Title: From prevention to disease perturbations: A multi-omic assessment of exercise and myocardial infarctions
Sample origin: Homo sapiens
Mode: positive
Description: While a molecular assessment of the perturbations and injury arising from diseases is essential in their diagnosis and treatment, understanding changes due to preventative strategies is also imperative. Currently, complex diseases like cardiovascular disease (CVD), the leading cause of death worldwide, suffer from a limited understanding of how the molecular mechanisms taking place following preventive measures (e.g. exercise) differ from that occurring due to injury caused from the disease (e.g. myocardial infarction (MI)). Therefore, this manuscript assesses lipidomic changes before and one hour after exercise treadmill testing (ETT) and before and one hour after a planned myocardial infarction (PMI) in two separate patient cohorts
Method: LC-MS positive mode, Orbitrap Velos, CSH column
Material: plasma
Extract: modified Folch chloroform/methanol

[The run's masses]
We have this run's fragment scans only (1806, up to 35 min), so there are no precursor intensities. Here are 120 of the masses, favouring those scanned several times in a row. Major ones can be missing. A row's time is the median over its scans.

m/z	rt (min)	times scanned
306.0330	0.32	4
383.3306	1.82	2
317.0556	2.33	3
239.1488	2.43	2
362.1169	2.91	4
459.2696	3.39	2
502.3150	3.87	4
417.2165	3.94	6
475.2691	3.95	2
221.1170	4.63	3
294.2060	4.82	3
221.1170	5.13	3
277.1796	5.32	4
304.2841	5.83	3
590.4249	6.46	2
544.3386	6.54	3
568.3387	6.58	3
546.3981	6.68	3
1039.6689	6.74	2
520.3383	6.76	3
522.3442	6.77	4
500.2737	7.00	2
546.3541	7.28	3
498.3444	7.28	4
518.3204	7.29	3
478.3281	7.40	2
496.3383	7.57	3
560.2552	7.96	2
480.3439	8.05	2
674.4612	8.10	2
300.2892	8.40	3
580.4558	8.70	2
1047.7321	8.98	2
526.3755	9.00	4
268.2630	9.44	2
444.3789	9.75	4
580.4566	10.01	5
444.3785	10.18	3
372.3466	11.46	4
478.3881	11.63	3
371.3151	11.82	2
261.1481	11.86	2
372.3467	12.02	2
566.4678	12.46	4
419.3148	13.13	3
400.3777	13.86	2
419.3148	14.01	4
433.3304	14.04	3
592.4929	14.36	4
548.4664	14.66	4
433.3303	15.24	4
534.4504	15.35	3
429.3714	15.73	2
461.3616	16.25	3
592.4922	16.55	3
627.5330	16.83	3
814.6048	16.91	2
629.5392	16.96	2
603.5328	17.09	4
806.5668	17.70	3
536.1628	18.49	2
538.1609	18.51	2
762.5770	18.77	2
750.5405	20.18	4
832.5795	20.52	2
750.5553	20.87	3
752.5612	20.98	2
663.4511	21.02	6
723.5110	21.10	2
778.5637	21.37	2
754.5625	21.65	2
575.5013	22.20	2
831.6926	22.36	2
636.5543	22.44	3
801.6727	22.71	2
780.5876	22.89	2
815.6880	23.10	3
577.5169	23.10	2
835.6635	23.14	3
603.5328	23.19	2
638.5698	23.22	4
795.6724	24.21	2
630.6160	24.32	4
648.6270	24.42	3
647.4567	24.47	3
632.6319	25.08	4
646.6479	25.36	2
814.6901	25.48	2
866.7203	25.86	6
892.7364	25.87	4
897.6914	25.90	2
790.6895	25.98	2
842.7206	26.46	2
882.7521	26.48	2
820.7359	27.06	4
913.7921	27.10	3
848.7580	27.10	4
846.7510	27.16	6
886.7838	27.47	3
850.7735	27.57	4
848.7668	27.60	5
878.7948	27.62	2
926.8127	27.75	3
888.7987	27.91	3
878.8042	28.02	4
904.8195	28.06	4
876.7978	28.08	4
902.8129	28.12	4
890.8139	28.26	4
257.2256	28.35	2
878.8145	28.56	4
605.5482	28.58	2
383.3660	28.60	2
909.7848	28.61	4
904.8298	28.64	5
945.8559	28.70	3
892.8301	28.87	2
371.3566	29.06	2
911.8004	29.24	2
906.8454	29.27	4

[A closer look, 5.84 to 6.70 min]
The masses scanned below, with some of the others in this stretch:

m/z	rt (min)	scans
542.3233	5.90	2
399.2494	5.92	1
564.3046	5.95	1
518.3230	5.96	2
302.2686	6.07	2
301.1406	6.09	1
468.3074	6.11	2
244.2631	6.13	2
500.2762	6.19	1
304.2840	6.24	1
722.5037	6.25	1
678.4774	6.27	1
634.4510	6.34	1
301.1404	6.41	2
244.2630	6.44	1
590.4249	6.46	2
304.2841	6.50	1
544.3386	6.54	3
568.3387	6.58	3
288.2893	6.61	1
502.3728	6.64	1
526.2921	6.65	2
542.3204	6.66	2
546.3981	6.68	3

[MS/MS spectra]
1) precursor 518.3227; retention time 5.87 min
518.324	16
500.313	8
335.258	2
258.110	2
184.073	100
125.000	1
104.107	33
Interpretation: Level 3: LPC 18:3 | C26H48NO7P | [M+H]+.
Annotated peaks:
518.324 precursor
500.313 C26H47NO6P+ (loss of H2O)
184.073 C5H15NO4P+
104.107 C5H14NO+

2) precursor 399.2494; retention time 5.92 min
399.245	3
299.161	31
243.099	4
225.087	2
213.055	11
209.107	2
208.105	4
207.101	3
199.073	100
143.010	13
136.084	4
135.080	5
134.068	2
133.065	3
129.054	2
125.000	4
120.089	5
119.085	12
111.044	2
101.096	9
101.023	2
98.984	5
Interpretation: C18H39O7P, [M+H]+: Tri(butoxyethyl)phosphate or an isomer (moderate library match). CCCCOCCOP(=O)(OCCOCCCC)OCCOCCCC. Belongs to Organic phosphoric acids and derivatives.
Annotated peaks:
299.161 C12H28O6P+ (loss of C6H12O)
243.099 C8H20O6P+ (loss of C10H20O)
225.087 C8H18O5P+ (loss of C10H22O2)
199.073 C6H16O5P+
143.010 C2H8O5P+
125.000 C2H6O4P+
101.096 C6H13O+
98.984 H4O4P+

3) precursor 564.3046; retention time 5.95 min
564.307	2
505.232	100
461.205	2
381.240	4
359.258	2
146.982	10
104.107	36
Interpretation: Likely the lipid LPC 20:5 (C28H48NO7P, [M+Na]+). Confidence 0.72.
Annotated peaks:
564.307 precursor
505.232 C25H39NaO7P+ (loss of C3H9N)
146.982 C2H5NaO4P+
104.107 C5H14NO+

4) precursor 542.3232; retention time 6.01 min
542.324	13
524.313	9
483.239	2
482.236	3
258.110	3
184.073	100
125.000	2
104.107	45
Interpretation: Comes out with scan 3, and together they fit one molecule, C28H48NO7P, as [M+Na]+ there and [M+H]+ here. Level 3: LPC 20:5 | C28H48NO7P | [M+H]+.
Annotated peaks:
542.324 precursor
524.313 C28H47NO6P+ (loss of H2O)
184.073 C5H15NO4P+
104.107 C5H14NO+

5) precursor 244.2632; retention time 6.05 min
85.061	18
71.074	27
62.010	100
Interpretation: Ion formula probably C15H34NO+. Much of the strong signal is not assigned to this ion.

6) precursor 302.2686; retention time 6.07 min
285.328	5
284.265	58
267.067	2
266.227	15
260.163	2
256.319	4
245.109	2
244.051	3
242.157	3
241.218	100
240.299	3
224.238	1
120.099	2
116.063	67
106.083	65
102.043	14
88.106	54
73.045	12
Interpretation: The ion is C17H36NO3+. This scan alone may not settle the call.

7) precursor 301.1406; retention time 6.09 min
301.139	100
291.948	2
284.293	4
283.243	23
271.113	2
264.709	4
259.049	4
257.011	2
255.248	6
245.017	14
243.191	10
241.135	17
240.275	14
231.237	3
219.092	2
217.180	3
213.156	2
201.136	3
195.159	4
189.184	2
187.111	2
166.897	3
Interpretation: Ion formula probably C16H22NaO4+. This scan alone may not settle the call.

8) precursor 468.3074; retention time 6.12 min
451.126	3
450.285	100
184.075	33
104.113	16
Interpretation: The ion is C22H47NO7P+. Much of the strong signal is not assigned to this ion.

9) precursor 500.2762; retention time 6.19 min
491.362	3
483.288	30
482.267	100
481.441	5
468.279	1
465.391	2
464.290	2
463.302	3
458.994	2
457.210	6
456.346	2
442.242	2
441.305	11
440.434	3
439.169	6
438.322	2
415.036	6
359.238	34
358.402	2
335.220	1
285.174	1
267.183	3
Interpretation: Ion formula probably C28H34N7O2+. Confidence 0.61.
Chance of each structure for C28H33N7O2 [M+H]+:
C=CCn1c(=O)c2cnc(Nc3ccc4c(c3)C(C)NCC4(C)C)nc2n1-c1cccc(C(C)(C)O)n1: 0.40
something else: 0.60
Annotated peaks:
482.267 C28H32N7O+ (loss of H2O)

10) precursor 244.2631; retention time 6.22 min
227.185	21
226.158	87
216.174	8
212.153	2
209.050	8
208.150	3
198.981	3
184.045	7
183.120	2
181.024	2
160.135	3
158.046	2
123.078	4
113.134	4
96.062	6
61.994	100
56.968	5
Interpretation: Ion formula probably C15H34NO+. This scan alone may not settle the call. Much of the strong signal is not assigned to this ion.

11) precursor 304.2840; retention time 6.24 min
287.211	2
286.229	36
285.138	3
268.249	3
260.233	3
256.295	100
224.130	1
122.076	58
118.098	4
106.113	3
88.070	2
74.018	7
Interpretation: Ion formula probably C17H38NO3+. This scan alone may not settle the call. Much of the strong signal is not assigned to this ion.

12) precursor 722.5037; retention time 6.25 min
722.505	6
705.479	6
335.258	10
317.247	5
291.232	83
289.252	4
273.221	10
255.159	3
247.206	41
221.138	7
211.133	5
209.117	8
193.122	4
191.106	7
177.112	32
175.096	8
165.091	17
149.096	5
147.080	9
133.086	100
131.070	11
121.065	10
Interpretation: Tentatively CCCCCCCCCc1ccc(OCCOCCOCCOCCOCCOCCOCCOCCOCCOCCOCCO)cc1 or a related isomer (C37H68O12, [M+NH4]+). Confidence 0.53.
Chance of each structure for C37H68O12 [M+NH4]+:
CCCCCCCCCc1ccc(OCCOCCOCCOCCOCCOCCOCCOCCOCCOCCOCCO)cc1: 0.39
CCCCCCC(C)(C)c1ccc(OCCOCCOCCOCCOCCOCCOCCOCCOCCOCCOCCO)cc1: 0.05
CCC(C)CCC(CC)c1ccc(OCCOCCOCCOCCOCCOCCOCCOCCOCCOCCOCCO)cc1: 0.05
CCCCCC(C)(CC)c1ccc(OCCOCCOCCOCCOCCOCCOCCOCCOCCOCCOCCO)cc1: 0.04
something else: 0.47
Annotated peaks:
722.505 precursor
705.479 C37H69O12+ (loss of NH3)
335.258 C21H35O3+
317.247 C21H33O2+
291.232 C19H31O2+
289.252 C20H33O+
273.221 C19H29O+
247.206 C17H27O+
221.138 C10H21O5+
211.133 C12H19O3+
209.117 C12H17O3+
193.122 C12H17O2+
191.106 C12H15O2+
177.112 C8H17O4+
175.096 C8H15O4+
165.091 C10H13O2+
149.096 C10H13O+
147.080 C10H11O+
133.086 C6H13O3+
131.070 C6H11O3+
121.065 C8H9O+

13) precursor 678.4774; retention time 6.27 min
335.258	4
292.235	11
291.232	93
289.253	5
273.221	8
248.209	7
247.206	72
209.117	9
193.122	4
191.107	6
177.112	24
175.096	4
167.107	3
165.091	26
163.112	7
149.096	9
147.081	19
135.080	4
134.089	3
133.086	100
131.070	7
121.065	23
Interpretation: Tentatively CCCCCCCCCc1ccc(OCCOCCOCCOCCOCCOCCOCCOCCOCCOCCO)cc1 or a related isomer (C35H64O11, [M+NH4]+). Confidence 0.53.
Chance of each structure for C35H64O11 [M+NH4]+:
CCCCCCCCCc1ccc(OCCOCCOCCOCCOCCOCCOCCOCCOCCOCCO)cc1: 0.34
CC(C)CC(C)CC(C)c1ccc(OCCOCCOCCOCCOCCOCCOCCOCCOCCOCCO)cc1: 0.06
CCC(C)CCC(CC)c1ccc(OCCOCCOCCOCCOCCOCCOCCOCCOCCOCCO)cc1: 0.06
CCCCCCC(C)(C)c1ccc(OCCOCCOCCOCCOCCOCCOCCOCCOCCOCCO)cc1: 0.04
CC(C)CCCCCCc1ccc(OCCOCCOCCOCCOCCOCCOCCOCCOCCOCCO)cc1: 0.03
something else: 0.47
Annotated peaks:
291.232 C19H31O2+
289.253 C20H33O+
273.221 C19H29O+
247.206 C17H27O+
209.117 C12H17O3+
191.107 C12H15O2+
177.112 C8H17O4+
175.096 C8H15O4+
165.091 C10H13O2+
163.112 C11H15O+
149.096 C10H13O+
147.081 C10H11O+
133.086 C6H13O3+
131.070 C6H11O3+
121.065 C8H9O+

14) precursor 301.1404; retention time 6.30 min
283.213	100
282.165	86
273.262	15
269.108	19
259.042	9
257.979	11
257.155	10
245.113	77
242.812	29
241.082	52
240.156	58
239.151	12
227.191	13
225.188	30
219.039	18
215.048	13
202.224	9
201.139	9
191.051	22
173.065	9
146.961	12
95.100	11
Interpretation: Ion formula probably C16H22NaO4+. This ion alone may not settle the call.

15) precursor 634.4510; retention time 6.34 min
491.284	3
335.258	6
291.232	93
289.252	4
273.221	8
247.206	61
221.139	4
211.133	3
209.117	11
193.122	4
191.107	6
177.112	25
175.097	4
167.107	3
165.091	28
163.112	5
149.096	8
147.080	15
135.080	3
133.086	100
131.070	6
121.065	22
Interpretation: Tentatively Nonoxynol-9, CCCCCCCCCc1ccc(OCCOCCOCCOCCOCCOCCOCCOCCOCCO)cc1 (C33H60O10, [M+NH4]+). Confidence 0.53. Class: Phenol ethers.
Chance of each structure for C33H60O10 [M+NH4]+:
Nonoxynol-9, CCCCCCCCCc1ccc(OCCOCCOCCOCCOCCOCCOCCOCCOCCO)cc1: 0.53
CCC(C)CCC(CC)c1ccc(OCCOCCOCCOCCOCCOCCOCCOCCOCCO)cc1: 0.07
CCC(C)CC(C)(CC)c1ccc(OCCOCCOCCOCCOCCOCCOCCOCCOCCO)cc1: 0.06
CCCCCCC(C)(C)c1ccc(OCCOCCOCCOCCOCCOCCOCCOCCOCCO)cc1: 0.05
something else: 0.29
Annotated peaks:
335.258 C21H35O3+
291.232 C19H31O2+
273.221 C19H29O+
247.206 C17H27O+
209.117 C12H17O3+
193.122 C12H17O2+
191.107 C12H15O2+
177.112 C8H17O4+
165.091 C10H13O2+
163.112 C11H15O+
149.096 C10H13O+
147.080 C10H11O+
133.086 C6H13O3+
131.070 C6H11O3+
121.065 C8H9O+

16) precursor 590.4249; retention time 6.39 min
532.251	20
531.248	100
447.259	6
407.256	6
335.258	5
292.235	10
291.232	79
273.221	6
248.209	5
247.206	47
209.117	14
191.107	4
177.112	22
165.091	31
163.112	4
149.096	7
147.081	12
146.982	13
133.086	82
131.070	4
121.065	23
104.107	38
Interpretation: The ion is C31H60NO9+. Confidence 0.98. Class: Phenol ethers.
Annotated peaks:
447.259 C22H39O9+ (loss of C9H21N)
291.232 C19H31O2+
273.221 C19H29O+
247.206 C17H27O+
209.117 C12H17O3+
191.107 C12H15O2+
165.091 C10H13O2+
163.112 C11H15O+
149.096 C10H13O+
147.081 C10H11O+
131.070 C6H11O3+
121.065 C8H9O+

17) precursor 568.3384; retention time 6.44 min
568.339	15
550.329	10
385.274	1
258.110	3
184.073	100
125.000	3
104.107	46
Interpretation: lysophosphatidylcholine; LPC 22:6; C30H50NO7P; [M+H]+.
Annotated peaks:
568.339 precursor
550.329 C30H49NO6P+ (loss of H2O)
184.073 C5H15NO4P+
104.107 C5H14NO+

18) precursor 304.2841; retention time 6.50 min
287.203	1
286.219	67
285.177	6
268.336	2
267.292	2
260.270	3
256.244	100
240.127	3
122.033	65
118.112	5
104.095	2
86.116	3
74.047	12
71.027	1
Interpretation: Ion formula probably C17H38NO3+. This scan alone may not settle the call. Much of the strong signal is not assigned to this ion.

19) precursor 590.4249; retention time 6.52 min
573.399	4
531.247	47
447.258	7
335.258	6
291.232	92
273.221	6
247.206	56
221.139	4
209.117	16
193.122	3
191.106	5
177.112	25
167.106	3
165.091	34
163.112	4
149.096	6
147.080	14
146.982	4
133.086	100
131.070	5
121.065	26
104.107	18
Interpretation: Tentatively CCCCCCCCCc1ccc(OCCOCCOCCOCCOCCOCCOCCOCCO)cc1 or a related isomer (C31H56O9, [M+NH4]+). Confidence 0.52. Class: Phenol ethers.
Chance of each structure for C31H56O9 [M+NH4]+:
CCCCCCCCCc1ccc(OCCOCCOCCOCCOCCOCCOCCOCCO)cc1: 0.40
CCCCCCC(C)(C)c1ccc(OCCOCCOCCOCCOCCOCCOCCOCCO)cc1: 0.08
CCCCC(CCCC)c1ccc(OCCOCCOCCOCCOCCOCCOCCOCCO)cc1: 0.04
CCC(C)CCC(CC)c1ccc(OCCOCCOCCOCCOCCOCCOCCOCCO)cc1: 0.04
something else: 0.44
Annotated peaks:
447.258 C22H39O9+ (loss of C9H21N)
291.232 C19H31O2+
273.221 C19H29O+
247.206 C17H27O+
209.117 C12H17O3+
191.106 C12H15O2+
165.091 C10H13O2+
163.112 C11H15O+
149.096 C10H13O+
147.080 C10H11O+
131.070 C6H11O3+
121.065 C8H9O+

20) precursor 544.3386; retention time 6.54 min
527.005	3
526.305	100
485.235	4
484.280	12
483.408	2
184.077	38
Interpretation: Ion formula probably C28H51NO7P+. This scan alone may not settle the call. Confidence 0.86.
Annotated peaks:
526.305 C28H47O7P+•
484.280 C25H43NO6P+ (loss of C3H8O)

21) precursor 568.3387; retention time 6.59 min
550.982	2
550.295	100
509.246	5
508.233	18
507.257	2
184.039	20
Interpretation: The ion is C30H51NO7P+. This scan alone may not settle the call. Much of the strong signal is not assigned to this ion.

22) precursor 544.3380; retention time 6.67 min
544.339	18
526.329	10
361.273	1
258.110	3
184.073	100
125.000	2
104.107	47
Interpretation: Lipid: LPC 20:4 (C28H50NO7P, [M+H]+). The chain is known only by its carbons and double bonds.
Annotated peaks:
544.339 precursor
526.329 C28H49NO6P+ (loss of H2O)
184.073 C5H15NO4P+
104.107 C5H14NO+

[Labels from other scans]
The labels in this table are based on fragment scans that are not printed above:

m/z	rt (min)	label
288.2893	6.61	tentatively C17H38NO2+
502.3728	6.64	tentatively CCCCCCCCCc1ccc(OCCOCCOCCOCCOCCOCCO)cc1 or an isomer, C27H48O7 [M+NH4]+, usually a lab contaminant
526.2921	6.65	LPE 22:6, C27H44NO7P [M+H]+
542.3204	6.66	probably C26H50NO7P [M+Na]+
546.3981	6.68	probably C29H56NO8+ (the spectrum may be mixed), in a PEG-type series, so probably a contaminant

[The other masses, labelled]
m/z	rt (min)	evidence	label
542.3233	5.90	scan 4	LPC 20:5, C28H48NO7P [M+H]+
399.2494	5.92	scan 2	tentatively Tri(butoxyethyl)phosphate or an isomer, C18H39O7P [M+H]+, usually a lab contaminant
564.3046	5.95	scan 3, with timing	probably [M+Na]+ of the molecule that gives 542.3233 (LPC 20:5)
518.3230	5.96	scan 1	LPC 18:3, C26H48NO7P [M+H]+
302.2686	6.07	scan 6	probably C17H36NO3+
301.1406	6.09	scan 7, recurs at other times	tentatively C16H22NaO4+ (perhaps background, or a peak's tail)
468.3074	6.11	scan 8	probably C22H47NO7P+ (the spectrum may be mixed)
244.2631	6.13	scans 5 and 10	tentatively C15H34NO+ (the spectrum may be mixed)
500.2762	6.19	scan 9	tentatively C28H34N7O2+
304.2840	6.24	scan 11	tentatively C17H38NO3+ (the spectrum may be mixed)
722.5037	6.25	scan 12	tentatively CCCCCCCCCc1ccc(OCCOCCOCCOCCOCCOCCOCCOCCOCCOCCOCCO)cc1 or an isomer, C37H68O12 [M+NH4]+, usually a lab contaminant
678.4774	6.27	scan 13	tentatively CCCCCCCCCc1ccc(OCCOCCOCCOCCOCCOCCOCCOCCOCCOCCO)cc1 or an isomer, C35H64O11 [M+NH4]+, usually a lab contaminant
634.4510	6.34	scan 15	tentatively Nonoxynol-9, C33H60O10 [M+NH4]+, usually a lab contaminant
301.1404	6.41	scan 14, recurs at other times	tentatively C16H22NaO4+ (perhaps background, or a peak's tail)
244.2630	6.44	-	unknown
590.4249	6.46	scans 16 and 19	tentatively CCCCCCCCCc1ccc(OCCOCCOCCOCCOCCOCCOCCOCCO)cc1 or an isomer, C31H56O9 [M+NH4]+, usually a lab contaminant
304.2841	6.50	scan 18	tentatively C17H38NO3+ (the spectrum may be mixed)
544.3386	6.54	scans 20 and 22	LPC 20:4, C28H50NO7P [M+H]+
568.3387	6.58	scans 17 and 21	LPC 22:6, C30H50NO7P [M+H]+

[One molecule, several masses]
- At 5.90 min, 2 masses probably come from one molecule, LPC 20:5 (C28H48NO7P): 542.3233 [M+H]+ and 564.3046 [M+Na]+.